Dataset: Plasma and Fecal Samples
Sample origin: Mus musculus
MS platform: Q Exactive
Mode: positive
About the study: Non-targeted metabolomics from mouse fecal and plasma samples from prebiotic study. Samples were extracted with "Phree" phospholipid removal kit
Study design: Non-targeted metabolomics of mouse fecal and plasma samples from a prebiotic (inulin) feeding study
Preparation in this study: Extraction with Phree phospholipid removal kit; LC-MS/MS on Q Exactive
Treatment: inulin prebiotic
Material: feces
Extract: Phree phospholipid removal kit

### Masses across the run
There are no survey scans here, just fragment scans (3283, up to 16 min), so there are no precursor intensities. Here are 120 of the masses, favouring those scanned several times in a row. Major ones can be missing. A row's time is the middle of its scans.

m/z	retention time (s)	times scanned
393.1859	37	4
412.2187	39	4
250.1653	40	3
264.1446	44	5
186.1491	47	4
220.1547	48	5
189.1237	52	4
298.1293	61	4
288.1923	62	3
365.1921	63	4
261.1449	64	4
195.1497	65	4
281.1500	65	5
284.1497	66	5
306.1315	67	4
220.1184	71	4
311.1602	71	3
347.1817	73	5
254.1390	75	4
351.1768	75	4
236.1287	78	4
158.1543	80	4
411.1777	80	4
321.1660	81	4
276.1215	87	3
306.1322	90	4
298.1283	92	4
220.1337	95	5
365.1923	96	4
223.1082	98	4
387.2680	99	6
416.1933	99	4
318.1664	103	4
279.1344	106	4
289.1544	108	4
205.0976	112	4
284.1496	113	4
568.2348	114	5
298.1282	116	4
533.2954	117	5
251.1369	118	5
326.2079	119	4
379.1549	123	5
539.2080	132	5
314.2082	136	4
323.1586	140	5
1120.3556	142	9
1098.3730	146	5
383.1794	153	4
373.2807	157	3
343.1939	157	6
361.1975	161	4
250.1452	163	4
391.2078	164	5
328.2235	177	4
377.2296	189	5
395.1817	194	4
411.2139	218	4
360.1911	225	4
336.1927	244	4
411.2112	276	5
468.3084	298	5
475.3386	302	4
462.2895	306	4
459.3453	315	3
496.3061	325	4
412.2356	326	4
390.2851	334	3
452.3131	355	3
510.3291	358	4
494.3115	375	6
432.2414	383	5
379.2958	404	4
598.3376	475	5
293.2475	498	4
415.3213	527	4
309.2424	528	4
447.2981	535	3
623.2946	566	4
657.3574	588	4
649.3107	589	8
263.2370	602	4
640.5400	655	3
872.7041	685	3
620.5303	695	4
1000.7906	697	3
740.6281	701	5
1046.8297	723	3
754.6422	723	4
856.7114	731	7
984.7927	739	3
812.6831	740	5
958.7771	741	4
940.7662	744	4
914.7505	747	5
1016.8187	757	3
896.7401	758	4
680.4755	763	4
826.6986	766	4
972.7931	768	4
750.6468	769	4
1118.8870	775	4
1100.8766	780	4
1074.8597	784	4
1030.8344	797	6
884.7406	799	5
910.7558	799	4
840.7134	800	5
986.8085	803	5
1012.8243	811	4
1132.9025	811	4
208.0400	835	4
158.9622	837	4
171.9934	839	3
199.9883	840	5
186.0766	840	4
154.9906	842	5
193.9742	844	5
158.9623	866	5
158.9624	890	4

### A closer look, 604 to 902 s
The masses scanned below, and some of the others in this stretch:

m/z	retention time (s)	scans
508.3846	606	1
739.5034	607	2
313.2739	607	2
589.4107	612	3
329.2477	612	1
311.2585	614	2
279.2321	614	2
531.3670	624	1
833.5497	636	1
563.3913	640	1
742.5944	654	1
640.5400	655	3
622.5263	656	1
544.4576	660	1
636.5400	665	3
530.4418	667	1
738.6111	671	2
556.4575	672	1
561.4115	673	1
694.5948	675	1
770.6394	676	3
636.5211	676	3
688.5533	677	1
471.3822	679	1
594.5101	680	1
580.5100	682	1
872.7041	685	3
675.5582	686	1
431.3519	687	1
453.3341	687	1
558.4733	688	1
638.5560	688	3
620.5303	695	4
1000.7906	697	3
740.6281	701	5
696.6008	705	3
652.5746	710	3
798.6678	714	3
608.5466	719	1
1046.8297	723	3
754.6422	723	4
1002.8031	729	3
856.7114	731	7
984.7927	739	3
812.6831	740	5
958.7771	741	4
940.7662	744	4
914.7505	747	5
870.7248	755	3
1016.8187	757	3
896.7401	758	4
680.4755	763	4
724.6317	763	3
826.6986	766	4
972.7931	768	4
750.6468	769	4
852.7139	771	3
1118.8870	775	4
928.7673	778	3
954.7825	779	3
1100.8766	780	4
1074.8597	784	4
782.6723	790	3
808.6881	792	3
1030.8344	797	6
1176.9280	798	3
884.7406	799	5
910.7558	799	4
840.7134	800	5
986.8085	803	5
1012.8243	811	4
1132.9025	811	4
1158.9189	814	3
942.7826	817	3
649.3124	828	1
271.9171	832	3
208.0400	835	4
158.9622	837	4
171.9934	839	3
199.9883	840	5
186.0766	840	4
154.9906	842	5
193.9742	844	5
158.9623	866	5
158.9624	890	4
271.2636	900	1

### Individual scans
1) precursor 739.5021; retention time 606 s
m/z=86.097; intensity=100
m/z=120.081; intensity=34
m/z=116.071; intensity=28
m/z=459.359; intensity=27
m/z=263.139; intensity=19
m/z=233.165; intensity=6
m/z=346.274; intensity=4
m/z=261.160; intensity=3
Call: Ion C42H67N4O7+, likely [M+H]+ of C42H66N4O7; structure open. Likely class: Carboxylic acids and derivatives.
Candidates for C42H66N4O7 [M+H]+, with the chance of each:
  CCCCCC=CCC=CCCCCCCCC(=O)NC(C(=O)NC(C(=O)NC(Cc1ccccc1)C(=O)N1CCCC1C(=O)O)C(C)CC)C(C)O (in silico) 0.18
  not listed 0.82
Annotated peaks:
  86.097 C5H12N+
  116.071 C5H10NO2+
  120.081 C8H10N+
  233.165 C14H21N2O+
  263.139 C14H19N2O3+
  459.359 C28H47N2O3+

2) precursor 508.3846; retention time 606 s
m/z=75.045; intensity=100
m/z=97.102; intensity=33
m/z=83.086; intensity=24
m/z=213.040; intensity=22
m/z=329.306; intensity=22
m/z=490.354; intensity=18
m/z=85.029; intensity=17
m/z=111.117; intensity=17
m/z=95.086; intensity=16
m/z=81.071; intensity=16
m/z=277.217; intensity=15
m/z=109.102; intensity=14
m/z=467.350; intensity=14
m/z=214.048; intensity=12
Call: Candidate ion formulas, none certain: C26H54NO8+ 0.73. Assuming C26H54NO8+: fragment formulas: 329.306 C20H41O3+, 277.217 C18H29O2+, 111.117 C8H15+, 109.102 C8H13+, 97.102 C7H13+, 95.086 C7H11+, 85.029 C4H5O2+, 83.086 C6H11+, 81.071 C6H9+, 75.045 C3H7O2+.

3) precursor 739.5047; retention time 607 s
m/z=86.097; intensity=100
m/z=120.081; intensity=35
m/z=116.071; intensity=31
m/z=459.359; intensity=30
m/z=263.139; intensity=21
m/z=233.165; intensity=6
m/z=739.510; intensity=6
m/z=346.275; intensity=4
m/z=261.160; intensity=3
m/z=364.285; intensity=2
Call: Ion C42H67N4O7+, likely [M+H]+ of C42H66N4O7; structure open. Likely class: Carboxylic acids and derivatives.
Candidates for C42H66N4O7 [M+H]+, with the chance of each:
  CCCCCC=CCC=CCCCCCCCC(=O)NC(C(=O)NC(C(=O)NC(Cc1ccccc1)C(=O)N1CCCC1C(=O)O)C(C)CC)C(C)O (in silico) 0.18
  not listed 0.82
Annotated peaks:
  86.097 C5H12N+
  116.071 C5H10NO2+
  120.081 C8H10N+
  233.165 C14H21N2O+
  263.139 C14H19N2O3+
  346.275 C22H36NO2+
  459.359 C28H47N2O3+
  739.510 C42H67N4O7+ (precursor)

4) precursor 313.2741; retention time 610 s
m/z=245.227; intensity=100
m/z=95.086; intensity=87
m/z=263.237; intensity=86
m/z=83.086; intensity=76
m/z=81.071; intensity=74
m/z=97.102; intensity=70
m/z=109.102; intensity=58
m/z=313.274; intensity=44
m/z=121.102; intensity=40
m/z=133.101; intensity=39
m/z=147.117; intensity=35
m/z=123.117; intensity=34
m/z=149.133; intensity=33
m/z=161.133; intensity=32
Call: Ion formula C19H37O3+; adduct and structure open. Likely class: Fatty Acyls.
Annotated peaks:
  81.071 C6H9+
  83.086 C6H11+
  95.086 C7H11+
  97.102 C7H13+
  109.102 C8H13+
  121.102 C9H13+
  123.117 C9H15+ (C10H22O3 lost)
  133.101 C10H13+
  147.117 C11H15+
  149.133 C11H17+
  161.133 C12H17+
  245.227 C18H29+
  263.237 C18H31O+
  313.274 C19H37O3+ (precursor)

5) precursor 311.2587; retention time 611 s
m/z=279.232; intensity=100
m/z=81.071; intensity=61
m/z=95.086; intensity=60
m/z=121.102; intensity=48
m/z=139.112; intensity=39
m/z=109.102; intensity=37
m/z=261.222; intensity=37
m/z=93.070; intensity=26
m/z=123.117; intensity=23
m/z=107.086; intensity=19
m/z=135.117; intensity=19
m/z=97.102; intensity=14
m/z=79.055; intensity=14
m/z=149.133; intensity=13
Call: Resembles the [M+H]+ spectrum of FA 18:2;O (m/z 297.2424); the precursor differs by +CH2. Formula C19H34O3, [M+H]+. Probably one more CH2 (methylated form or homolog); the site is not known. Treat the relationship as a lead only.
Annotated peaks:
  79.055 C6H7+
  81.071 C6H9+
  93.070 C7H9+
  95.086 C7H11+
  97.102 C7H13+
  107.086 C8H11+
  109.102 C8H13+
  121.102 C9H13+ (C10H22O3 lost)
  123.117 C9H15+ (C10H20O3 lost)
  135.117 C10H15+ (C9H20O3 lost)
  139.112 C9H15O+ (C10H20O2 lost)
  149.133 C11H17+ (C8H18O3 lost)
  261.222 C18H29O+
  279.232 C18H31O2+ (CH4O lost)

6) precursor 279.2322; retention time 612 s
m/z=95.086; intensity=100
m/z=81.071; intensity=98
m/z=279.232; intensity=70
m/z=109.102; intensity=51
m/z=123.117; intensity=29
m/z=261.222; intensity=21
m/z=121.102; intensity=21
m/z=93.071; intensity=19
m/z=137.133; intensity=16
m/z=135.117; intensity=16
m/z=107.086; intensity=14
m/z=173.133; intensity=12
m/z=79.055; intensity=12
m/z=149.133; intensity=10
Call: C18H30O2, seen as [M+H]+: FA 18:3. The chain is known only by its carbons and double bonds.
Annotated peaks:
  79.055 C6H7+
  81.071 C6H9+ (C12H22O2 lost)
  93.071 C7H9+ (C11H22O2 lost)
  95.086 C7H11+ (C11H20O2 lost)
  107.086 C8H11+ (C10H20O2 lost)
  109.102 C8H13+ (C10H18O2 lost)
  121.102 C9H13+ (C9H18O2 lost)
  123.117 C9H15+ (C9H16O2 lost)
  135.117 C10H15+ (C8H16O2 lost)
  137.133 C10H17+ (C8H14O2 lost)
  149.133 C11H17+ (C7H14O2 lost)
  261.222 C18H29O+ (H2O lost)
  279.232 C18H31O2+ (precursor)

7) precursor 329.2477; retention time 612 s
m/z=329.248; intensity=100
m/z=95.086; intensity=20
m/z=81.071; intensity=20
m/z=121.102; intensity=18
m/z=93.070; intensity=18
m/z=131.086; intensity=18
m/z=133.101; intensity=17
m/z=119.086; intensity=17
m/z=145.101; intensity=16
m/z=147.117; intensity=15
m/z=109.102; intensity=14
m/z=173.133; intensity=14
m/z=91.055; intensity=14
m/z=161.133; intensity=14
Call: Ion formula C22H33O2+; adduct and structure open. Likely class: Fatty Acyls.
Annotated peaks:
  81.071 C6H9+
  91.055 C7H7+
  93.070 C7H9+
  95.086 C7H11+
  109.102 C8H13+
  119.086 C9H11+
  121.102 C9H13+
  131.086 C10H11+ (C12H22O2 lost)
  133.101 C10H13+ (C12H20O2 lost)
  145.101 C11H13+ (C11H20O2 lost)
  147.117 C11H15+ (C11H18O2 lost)
  161.133 C12H17+ (C10H16O2 lost)
  173.133 C13H17+ (C9H16O2 lost)
  329.248 C22H33O2+ (precursor)

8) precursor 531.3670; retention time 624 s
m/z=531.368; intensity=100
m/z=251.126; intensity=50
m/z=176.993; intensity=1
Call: Best ion formula, uncertain: C30H52NaO6+. Another ion of the same compound would help confirm this.
Annotated peaks:
  251.126 C12H20NaO4+
  531.368 C30H52NaO6+ (precursor)

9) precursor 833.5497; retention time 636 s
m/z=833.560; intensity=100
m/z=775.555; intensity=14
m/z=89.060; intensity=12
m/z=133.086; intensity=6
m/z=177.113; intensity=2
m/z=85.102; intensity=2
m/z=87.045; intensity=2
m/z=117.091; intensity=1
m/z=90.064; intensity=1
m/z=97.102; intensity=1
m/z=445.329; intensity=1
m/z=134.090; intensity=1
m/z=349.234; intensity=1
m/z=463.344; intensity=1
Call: Fragments with one fitting formula: 133.086 C6H13O3+, 117.091 C6H13O2+, 97.102 C7H13+, 89.060 C4H9O2+, 87.045 C4H7O2+, 85.102 C6H13+.

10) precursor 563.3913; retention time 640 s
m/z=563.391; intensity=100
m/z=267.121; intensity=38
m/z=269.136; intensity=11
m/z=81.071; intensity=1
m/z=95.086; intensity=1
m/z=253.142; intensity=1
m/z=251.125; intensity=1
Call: Candidate ion formulas, none certain: C28H55N2O9+ 0.25; C31H56NaO7+ 0.16.

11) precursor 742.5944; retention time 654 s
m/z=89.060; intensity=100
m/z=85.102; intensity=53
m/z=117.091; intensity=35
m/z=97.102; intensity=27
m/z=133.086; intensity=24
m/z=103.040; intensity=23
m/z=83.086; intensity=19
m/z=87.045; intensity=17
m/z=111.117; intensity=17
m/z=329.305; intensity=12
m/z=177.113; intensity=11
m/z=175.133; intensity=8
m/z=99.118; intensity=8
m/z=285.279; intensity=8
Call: Fragments with one fitting formula: 133.086 C6H13O3+, 117.091 C6H13O2+, 111.117 C8H15+, 103.040 C4H7O3+, 99.118 C7H15+, 97.102 C7H13+, 89.060 C4H9O2+, 87.045 C4H7O2+, 85.102 C6H13+, 83.086 C6H11+.

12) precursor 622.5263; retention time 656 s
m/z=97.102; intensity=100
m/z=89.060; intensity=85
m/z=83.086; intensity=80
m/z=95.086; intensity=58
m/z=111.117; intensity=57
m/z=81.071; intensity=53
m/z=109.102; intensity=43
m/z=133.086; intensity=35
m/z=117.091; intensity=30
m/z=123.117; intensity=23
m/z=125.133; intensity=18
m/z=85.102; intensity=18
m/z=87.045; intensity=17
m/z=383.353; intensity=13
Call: Ion C34H72NO8+, likely [M+NH4]+ of C34H68O8; structure open.
Annotated peaks:
  81.071 C6H9+
  83.086 C6H11+
  85.102 C6H13+
  87.045 C4H7O2+
  95.086 C7H11+
  97.102 C7H13+
  109.102 C8H13+
  111.117 C8H15+
  117.091 C6H13O2+
  123.117 C9H15+
  125.133 C9H17+

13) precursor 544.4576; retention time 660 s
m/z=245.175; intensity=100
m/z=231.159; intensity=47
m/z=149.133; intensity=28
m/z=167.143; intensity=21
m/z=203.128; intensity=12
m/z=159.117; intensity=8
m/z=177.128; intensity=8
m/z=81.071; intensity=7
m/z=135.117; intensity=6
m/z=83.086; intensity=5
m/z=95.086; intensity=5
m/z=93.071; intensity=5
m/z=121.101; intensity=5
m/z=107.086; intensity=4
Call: Ion C31H62NO6+, likely [M+NH4]+ of C31H58O6; structure open.
Annotated peaks:
  81.071 C6H9+
  83.086 C6H11+
  93.071 C7H9+
  95.086 C7H11+
  107.086 C8H11+
  121.101 C9H13+
  135.117 C10H15+
  149.133 C11H17+
  159.117 C12H15+
  167.143 C11H19O+
  177.128 C12H17O+
  203.128 C10H19O4+
  231.159 C12H23O4+
  245.175 C13H25O4+

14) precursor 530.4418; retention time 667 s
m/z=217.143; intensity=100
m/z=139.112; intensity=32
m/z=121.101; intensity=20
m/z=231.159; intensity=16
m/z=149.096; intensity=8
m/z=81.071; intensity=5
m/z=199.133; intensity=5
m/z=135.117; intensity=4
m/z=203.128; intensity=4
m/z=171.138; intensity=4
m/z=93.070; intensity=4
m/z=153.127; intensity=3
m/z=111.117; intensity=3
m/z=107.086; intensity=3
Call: Ion C30H60NO6+, likely [M+NH4]+ of C30H56O6; structure open. Likely class: Fatty Acyls.
Annotated peaks:
  81.071 C6H9+
  121.101 C9H13+
  135.117 C10H15+
  139.112 C9H15O+
  149.096 C10H13O+
  199.133 C11H19O3+
  217.143 C11H21O4+
  231.159 C12H23O4+

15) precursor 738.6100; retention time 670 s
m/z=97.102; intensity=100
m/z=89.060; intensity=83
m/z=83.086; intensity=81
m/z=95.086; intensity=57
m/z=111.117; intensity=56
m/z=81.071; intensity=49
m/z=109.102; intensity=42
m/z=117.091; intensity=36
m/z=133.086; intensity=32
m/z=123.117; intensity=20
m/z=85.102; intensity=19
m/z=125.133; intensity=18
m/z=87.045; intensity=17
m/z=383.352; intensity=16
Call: Best ion formula, uncertain: C40H84NO10+. Another ion of the same compound would help confirm this.
Annotated peaks:
  81.071 C6H9+
  83.086 C6H11+
  85.102 C6H13+
  87.045 C4H7O2+
  95.086 C7H11+
  97.102 C7H13+
  109.102 C8H13+
  111.117 C8H15+
  117.091 C6H13O2+
  123.117 C9H15+
  125.133 C9H17+
  383.352 C24H47O3+

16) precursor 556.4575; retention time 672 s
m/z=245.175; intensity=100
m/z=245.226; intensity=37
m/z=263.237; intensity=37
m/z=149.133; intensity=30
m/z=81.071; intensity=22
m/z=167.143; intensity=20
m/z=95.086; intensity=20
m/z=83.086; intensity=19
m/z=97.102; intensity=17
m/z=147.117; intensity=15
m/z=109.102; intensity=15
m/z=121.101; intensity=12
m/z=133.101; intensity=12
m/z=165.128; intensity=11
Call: Best ion formula, uncertain: C32H62NO6+.
Annotated peaks:
  81.071 C6H9+
  83.086 C6H11+
  95.086 C7H11+
  97.102 C7H13+
  109.102 C8H13+
  121.101 C9H13+
  133.101 C10H13+
  147.117 C11H15+
  149.133 C11H17+
  165.128 C11H17O+
  167.143 C11H19O+
  245.175 C13H25O4+
  245.226 C18H29+
  263.237 C18H31O+

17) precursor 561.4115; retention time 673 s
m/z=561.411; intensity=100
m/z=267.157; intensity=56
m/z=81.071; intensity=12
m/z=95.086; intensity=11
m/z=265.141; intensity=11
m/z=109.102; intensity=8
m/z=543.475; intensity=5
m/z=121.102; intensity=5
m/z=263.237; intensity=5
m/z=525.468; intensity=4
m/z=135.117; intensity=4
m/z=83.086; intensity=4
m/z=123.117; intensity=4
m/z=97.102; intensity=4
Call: Best ion formula, uncertain: C32H58NaO6+. Another ion of the same compound would help confirm this.
Annotated peaks:
  81.071 C6H9+
  83.086 C6H11+
  95.086 C7H11+
  97.102 C7H13+
  109.102 C8H13+
  121.102 C9H13+
  123.117 C9H15+
  135.117 C10H15+
  263.237 C18H31O+
  265.141 C13H22NaO4+
  267.157 C13H24NaO4+
  561.411 C32H58NaO6+ (precursor)

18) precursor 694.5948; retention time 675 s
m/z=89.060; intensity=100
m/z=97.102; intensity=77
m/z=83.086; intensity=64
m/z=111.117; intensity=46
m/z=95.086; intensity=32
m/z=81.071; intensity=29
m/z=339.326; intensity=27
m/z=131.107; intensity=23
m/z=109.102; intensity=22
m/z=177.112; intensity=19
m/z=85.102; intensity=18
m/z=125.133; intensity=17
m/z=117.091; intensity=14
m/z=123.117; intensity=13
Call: Fragments with one fitting formula: 131.107 C7H15O2+, 125.133 C9H17+, 123.117 C9H15+, 117.091 C6H13O2+, 111.117 C8H15+, 109.102 C8H13+, 97.102 C7H13+, 95.086 C7H11+, 89.060 C4H9O2+, 85.102 C6H13+, 83.086 C6H11+, 81.071 C6H9+.

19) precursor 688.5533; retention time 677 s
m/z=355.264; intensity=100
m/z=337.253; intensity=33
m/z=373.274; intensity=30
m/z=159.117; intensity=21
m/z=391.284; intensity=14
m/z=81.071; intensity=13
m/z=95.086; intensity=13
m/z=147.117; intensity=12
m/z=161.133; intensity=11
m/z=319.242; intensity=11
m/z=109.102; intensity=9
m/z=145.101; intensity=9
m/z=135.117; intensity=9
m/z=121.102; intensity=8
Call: Ion C42H74NO6+, likely [M+NH4]+ of C42H70O6; structure open. Likely class: Steroids and steroid derivatives.
Candidates for C42H70O6 [M+NH4]+, with the chance of each:
  cholic acid-C18:2, CCCCCC=CCC=CCCCCCCCC(=O)OC1CCC2(C)C(C1)CC(O)C1C2CC(O)C2(C)C(C(C)CCC(=O)O)CCC12 0.24
  not listed 0.76
Annotated peaks:
  81.071 C6H9+
  95.086 C7H11+
  109.102 C8H13+
  121.102 C9H13+
  135.117 C10H15+
  145.101 C11H13+
  147.117 C11H15+
  159.117 C12H15+
  161.133 C12H17+
  319.242 C24H31+
  337.253 C24H33O+
  355.264 C24H35O2+
  373.274 C24H37O3+
  391.284 C24H39O4+

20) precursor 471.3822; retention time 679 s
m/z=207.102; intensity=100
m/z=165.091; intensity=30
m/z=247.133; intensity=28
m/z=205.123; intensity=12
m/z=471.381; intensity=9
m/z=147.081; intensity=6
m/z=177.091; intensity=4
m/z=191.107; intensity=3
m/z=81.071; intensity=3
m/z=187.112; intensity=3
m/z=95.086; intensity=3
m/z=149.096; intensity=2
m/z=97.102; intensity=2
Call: Ion formula C31H51O3+; adduct and structure open. Likely class: Prenol lipids.
Annotated peaks:
  147.081 C10H11O+
  165.091 C10H13O2+
  205.123 C13H17O2+
  207.102 C12H15O3+
  247.133 C15H19O3+
  471.381 C31H51O3+ (precursor)

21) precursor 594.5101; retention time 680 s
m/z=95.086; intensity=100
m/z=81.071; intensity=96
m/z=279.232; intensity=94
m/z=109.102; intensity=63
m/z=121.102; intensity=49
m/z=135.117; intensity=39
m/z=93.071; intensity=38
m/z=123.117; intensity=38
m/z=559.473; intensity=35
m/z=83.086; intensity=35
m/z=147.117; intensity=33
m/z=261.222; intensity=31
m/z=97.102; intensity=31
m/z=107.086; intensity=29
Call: Ion C36H68NO5+, likely [M+NH4]+ of C36H64O5; structure open.
Annotated peaks:
  81.071 C6H9+
  83.086 C6H11+
  93.071 C7H9+
  95.086 C7H11+
  97.102 C7H13+
  107.086 C8H11+
  109.102 C8H13+
  121.102 C9H13+
  123.117 C9H15+
  135.117 C10H15+
  147.117 C11H15+
  261.222 C18H29O+
  279.232 C18H31O2+
  559.473 C36H63O4+ (H2O + NH3 lost)

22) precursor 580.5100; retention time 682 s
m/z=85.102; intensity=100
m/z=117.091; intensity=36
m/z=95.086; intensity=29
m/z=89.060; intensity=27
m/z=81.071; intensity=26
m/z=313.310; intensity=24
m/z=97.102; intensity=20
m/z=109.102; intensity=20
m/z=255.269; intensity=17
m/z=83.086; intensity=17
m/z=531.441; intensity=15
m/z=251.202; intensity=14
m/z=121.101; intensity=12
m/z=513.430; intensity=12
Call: Formula only (level 4): ion C39H66NO2+; adduct uncertain.
Annotated peaks:
  81.071 C6H9+
  83.086 C6H11+
  85.102 C6H13+
  95.086 C7H11+
  97.102 C7H13+
  109.102 C8H13+
  117.091 C6H13O2+
  121.101 C9H13+
  251.202 C16H27O2+
  255.269 C17H35O+
  313.310 C20H41O2+

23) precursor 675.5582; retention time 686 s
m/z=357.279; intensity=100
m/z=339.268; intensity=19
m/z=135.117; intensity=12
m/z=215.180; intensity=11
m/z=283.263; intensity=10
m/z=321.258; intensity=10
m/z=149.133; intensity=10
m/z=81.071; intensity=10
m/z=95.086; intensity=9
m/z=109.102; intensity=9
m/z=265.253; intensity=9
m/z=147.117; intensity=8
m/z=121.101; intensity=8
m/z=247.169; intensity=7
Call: Ion formula C42H75O6+; adduct and structure open. Likely class: Steroids and steroid derivatives.
Annotated peaks:
  81.071 C6H9+
  95.086 C7H11+
  109.102 C8H13+
  121.101 C9H13+
  135.117 C10H15+
  147.117 C11H15+
  149.133 C11H17+
  215.180 C16H23+
  247.169 C16H23O2+
  265.253 C18H33O+
  283.263 C18H35O2+
  321.258 C24H33+
  339.268 C24H35O+
  357.279 C24H37O2+

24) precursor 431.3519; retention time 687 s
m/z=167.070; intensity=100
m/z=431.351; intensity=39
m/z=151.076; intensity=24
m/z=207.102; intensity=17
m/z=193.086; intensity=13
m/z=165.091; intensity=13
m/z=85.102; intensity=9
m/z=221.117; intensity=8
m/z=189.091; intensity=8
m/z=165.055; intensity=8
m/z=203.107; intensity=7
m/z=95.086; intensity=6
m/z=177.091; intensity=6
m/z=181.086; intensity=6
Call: Ion formula C28H47O3+; adduct and structure open.
Annotated peaks:
  85.102 C6H13+
  95.086 C7H11+
  151.076 C9H11O2+
  165.055 C9H9O3+
  165.091 C10H13O2+
  167.070 C9H11O3+
  177.091 C11H13O2+
  181.086 C10H13O3+
  189.091 C12H13O2+
  193.086 C11H13O3+
  203.107 C13H15O2+
  207.102 C12H15O3+
  221.117 C13H17O3+
  431.351 C28H47O3+ (precursor)

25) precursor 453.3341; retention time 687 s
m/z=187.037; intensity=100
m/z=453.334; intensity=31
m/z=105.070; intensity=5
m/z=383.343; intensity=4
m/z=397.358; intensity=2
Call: Ion C28H46NaO3+, likely [M+Na]+ of C28H46O3; structure open. Another ion of the same compound would help confirm this.
Annotated peaks:
  105.070 C8H9+
  187.037 C9H8NaO3+
  453.334 C28H46NaO3+ (precursor)

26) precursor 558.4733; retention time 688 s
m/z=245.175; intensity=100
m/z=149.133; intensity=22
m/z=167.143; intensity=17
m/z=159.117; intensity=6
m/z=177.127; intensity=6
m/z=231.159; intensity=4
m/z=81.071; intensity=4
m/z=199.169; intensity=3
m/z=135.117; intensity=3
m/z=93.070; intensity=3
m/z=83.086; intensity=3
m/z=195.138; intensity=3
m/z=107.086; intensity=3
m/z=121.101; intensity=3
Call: Ion C32H64NO6+, likely [M+NH4]+ of C32H60O6; structure open.
Annotated peaks:
  149.133 C11H17+
  159.117 C12H15+
  167.143 C11H19O+
  177.127 C12H17O+
  231.159 C12H23O4+
  245.175 C13H25O4+

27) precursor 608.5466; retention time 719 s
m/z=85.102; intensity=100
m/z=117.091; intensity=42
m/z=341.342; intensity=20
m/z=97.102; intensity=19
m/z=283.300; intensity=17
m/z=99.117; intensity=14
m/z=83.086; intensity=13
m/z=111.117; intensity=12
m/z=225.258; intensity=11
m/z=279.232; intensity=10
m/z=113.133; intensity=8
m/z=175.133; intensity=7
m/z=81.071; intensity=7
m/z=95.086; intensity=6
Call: Ion C34H74NO7+, likely [M+NH4]+ of C34H70O7; structure open. Likely class: Organooxygen compounds.
Candidates for C34H70O7 [M+NH4]+, with the chance of each:
  CCCCCCCCCCCCCCCCOCC(C)OCC(C)OCC(C)OCC(C)OCC(C)OCC(C)O (in silico) 0.21
  not listed 0.79
Annotated peaks:
  81.071 C6H9+
  83.086 C6H11+
  85.102 C6H13+
  95.086 C7H11+
  97.102 C7H13+
  99.117 C7H15+
  111.117 C8H15+
  113.133 C8H17+
  117.091 C6H13O2+
  175.133 C9H19O3+
  225.258 C16H33+
  279.232 C18H31O2+
  283.300 C19H39O+

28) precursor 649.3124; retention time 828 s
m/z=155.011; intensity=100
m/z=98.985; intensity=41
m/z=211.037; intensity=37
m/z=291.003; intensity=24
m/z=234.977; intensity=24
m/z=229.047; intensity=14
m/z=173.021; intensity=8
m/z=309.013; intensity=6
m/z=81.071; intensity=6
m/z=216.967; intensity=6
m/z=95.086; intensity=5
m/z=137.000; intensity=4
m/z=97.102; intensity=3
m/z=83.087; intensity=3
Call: Best ion formula, uncertain: C27H55O13P2+.
Annotated peaks:
  81.071 C6H9+
  95.086 C7H11+
  98.985 H4O4P+
  155.011 C3H8O5P+
  173.021 C3H10O6P+
  211.037 C6H12O6P+
  216.967 C3H7O7P2+
  229.047 C6H14O7P+
  234.977 C3H9O8P2+
  291.003 C6H13O9P2+
  309.013 C6H15O10P2+

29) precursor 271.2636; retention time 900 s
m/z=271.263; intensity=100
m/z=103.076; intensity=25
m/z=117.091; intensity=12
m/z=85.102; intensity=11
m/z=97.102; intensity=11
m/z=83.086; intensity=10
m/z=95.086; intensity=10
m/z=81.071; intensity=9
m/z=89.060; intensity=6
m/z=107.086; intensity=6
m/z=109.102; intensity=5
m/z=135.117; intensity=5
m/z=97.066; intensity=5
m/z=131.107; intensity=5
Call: Ion C17H35O2+, likely [M+H]+ of C17H34O2; structure open. Likely class: Fatty Acyls.
Candidates for C17H34O2 [M+H]+, with the chance of each:
  Methyl hexadecanoate, CCCCCCCCCCCCCCCC(=O)OC 0.12
  not listed 0.88
Annotated peaks:
  81.071 C6H9+
  83.086 C6H11+ (C11H24O2 lost)
  85.102 C6H13+ (C11H22O2 lost)
  95.086 C7H11+
  97.066 C6H9O+
  97.102 C7H13+ (C10H22O2 lost)
  103.076 C5H11O2+ (C12H24 lost)
  107.086 C8H11+
  109.102 C8H13+
  117.091 C6H13O2+ (C11H22 lost)
  131.107 C7H15O2+ (C10H20 lost)
  135.117 C10H15+
  271.263 C17H35O2+ (precursor)

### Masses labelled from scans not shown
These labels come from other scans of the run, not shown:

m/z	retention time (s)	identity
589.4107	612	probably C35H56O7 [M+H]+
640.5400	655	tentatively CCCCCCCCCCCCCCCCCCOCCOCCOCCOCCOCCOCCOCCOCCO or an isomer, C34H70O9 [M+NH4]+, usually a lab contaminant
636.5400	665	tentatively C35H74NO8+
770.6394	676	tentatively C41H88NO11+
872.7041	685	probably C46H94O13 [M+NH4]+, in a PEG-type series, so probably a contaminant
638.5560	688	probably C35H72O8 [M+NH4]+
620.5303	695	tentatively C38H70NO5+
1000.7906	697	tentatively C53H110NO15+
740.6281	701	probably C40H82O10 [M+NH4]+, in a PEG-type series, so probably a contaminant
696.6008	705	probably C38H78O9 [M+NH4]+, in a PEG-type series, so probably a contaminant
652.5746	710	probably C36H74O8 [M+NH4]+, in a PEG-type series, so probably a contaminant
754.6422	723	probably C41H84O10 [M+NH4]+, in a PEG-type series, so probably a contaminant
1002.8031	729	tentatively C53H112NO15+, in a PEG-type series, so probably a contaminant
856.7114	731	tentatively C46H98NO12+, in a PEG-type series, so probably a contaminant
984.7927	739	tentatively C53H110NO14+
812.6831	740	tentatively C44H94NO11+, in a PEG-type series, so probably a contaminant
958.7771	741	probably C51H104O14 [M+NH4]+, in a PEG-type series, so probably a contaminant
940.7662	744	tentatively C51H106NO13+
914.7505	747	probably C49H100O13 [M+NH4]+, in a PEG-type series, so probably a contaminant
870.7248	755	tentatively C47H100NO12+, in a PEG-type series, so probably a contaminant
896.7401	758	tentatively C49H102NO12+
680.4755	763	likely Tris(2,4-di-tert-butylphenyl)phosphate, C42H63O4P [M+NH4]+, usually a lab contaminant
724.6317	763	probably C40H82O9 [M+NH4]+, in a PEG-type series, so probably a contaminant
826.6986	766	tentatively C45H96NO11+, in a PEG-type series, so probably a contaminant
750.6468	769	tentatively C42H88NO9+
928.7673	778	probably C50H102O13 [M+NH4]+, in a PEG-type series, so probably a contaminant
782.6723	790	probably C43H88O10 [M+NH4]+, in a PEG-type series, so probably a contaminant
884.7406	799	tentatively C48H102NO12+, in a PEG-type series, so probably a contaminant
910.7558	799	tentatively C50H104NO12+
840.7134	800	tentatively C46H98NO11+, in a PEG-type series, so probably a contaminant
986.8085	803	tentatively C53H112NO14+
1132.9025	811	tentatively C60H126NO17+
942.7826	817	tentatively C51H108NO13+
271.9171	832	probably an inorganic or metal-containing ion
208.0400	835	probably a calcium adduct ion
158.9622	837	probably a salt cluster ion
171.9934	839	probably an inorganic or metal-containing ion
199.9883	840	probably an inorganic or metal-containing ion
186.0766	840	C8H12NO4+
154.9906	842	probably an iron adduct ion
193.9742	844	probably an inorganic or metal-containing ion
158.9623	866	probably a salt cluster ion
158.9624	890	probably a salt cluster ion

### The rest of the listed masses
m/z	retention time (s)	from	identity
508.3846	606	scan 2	unknown
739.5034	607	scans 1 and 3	probably C42H66N4O7 [M+H]+
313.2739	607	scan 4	C19H37O3+
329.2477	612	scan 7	C22H33O2+
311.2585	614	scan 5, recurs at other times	probably C19H34O3 [M+H]+ (perhaps background, or a peak's tail)
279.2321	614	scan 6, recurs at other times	putatively FA 18:3, C18H30O2 [M+H]+ (perhaps background, or a peak's tail)
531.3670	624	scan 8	tentatively C30H52NaO6+
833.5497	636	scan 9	unknown
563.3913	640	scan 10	unknown
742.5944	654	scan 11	unknown
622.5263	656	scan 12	probably C34H68O8 [M+NH4]+
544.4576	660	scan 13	probably C31H58O6 [M+NH4]+
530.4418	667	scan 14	probably C30H56O6 [M+NH4]+
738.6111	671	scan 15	tentatively C40H84NO10+
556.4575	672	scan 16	tentatively C32H62NO6+
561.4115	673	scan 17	tentatively C32H58NaO6+
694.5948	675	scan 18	unknown
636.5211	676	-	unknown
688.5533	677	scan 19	probably C42H70O6 [M+NH4]+
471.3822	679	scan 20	C31H51O3+
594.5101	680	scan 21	probably C36H64O5 [M+NH4]+
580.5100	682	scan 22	C39H66NO2+
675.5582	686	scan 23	C42H75O6+
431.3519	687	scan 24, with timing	probably [M+H]+ of the molecule that gives 453.3341 (C28H46O3)
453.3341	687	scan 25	probably C28H46O3 [M+Na]+
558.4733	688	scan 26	probably C32H60O6 [M+NH4]+
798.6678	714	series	likely an ethoxylated polymer, in a series 44.026 Da apart in neutral mass
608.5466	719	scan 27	probably C34H70O7 [M+NH4]+, in a PEG-type series, so probably a contaminant
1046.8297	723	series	likely an ethoxylated polymer, in a series 44.026 Da apart in neutral mass
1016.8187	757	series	likely an ethoxylated polymer, in a series 44.026 Da apart in neutral mass
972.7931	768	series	likely an ethoxylated polymer, in a series 44.026 Da apart in neutral mass
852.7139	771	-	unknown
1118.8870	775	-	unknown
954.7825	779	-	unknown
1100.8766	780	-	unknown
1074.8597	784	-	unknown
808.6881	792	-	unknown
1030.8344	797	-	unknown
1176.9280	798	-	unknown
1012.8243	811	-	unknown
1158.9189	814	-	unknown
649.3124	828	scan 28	tentatively C27H55O13P2+
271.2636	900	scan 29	probably C17H34O2 [M+H]+

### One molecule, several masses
- At 687 s, 2 masses probably come from one molecule, C28H46O3: 453.3341 [M+Na]+ and 431.3519 [M+H]+.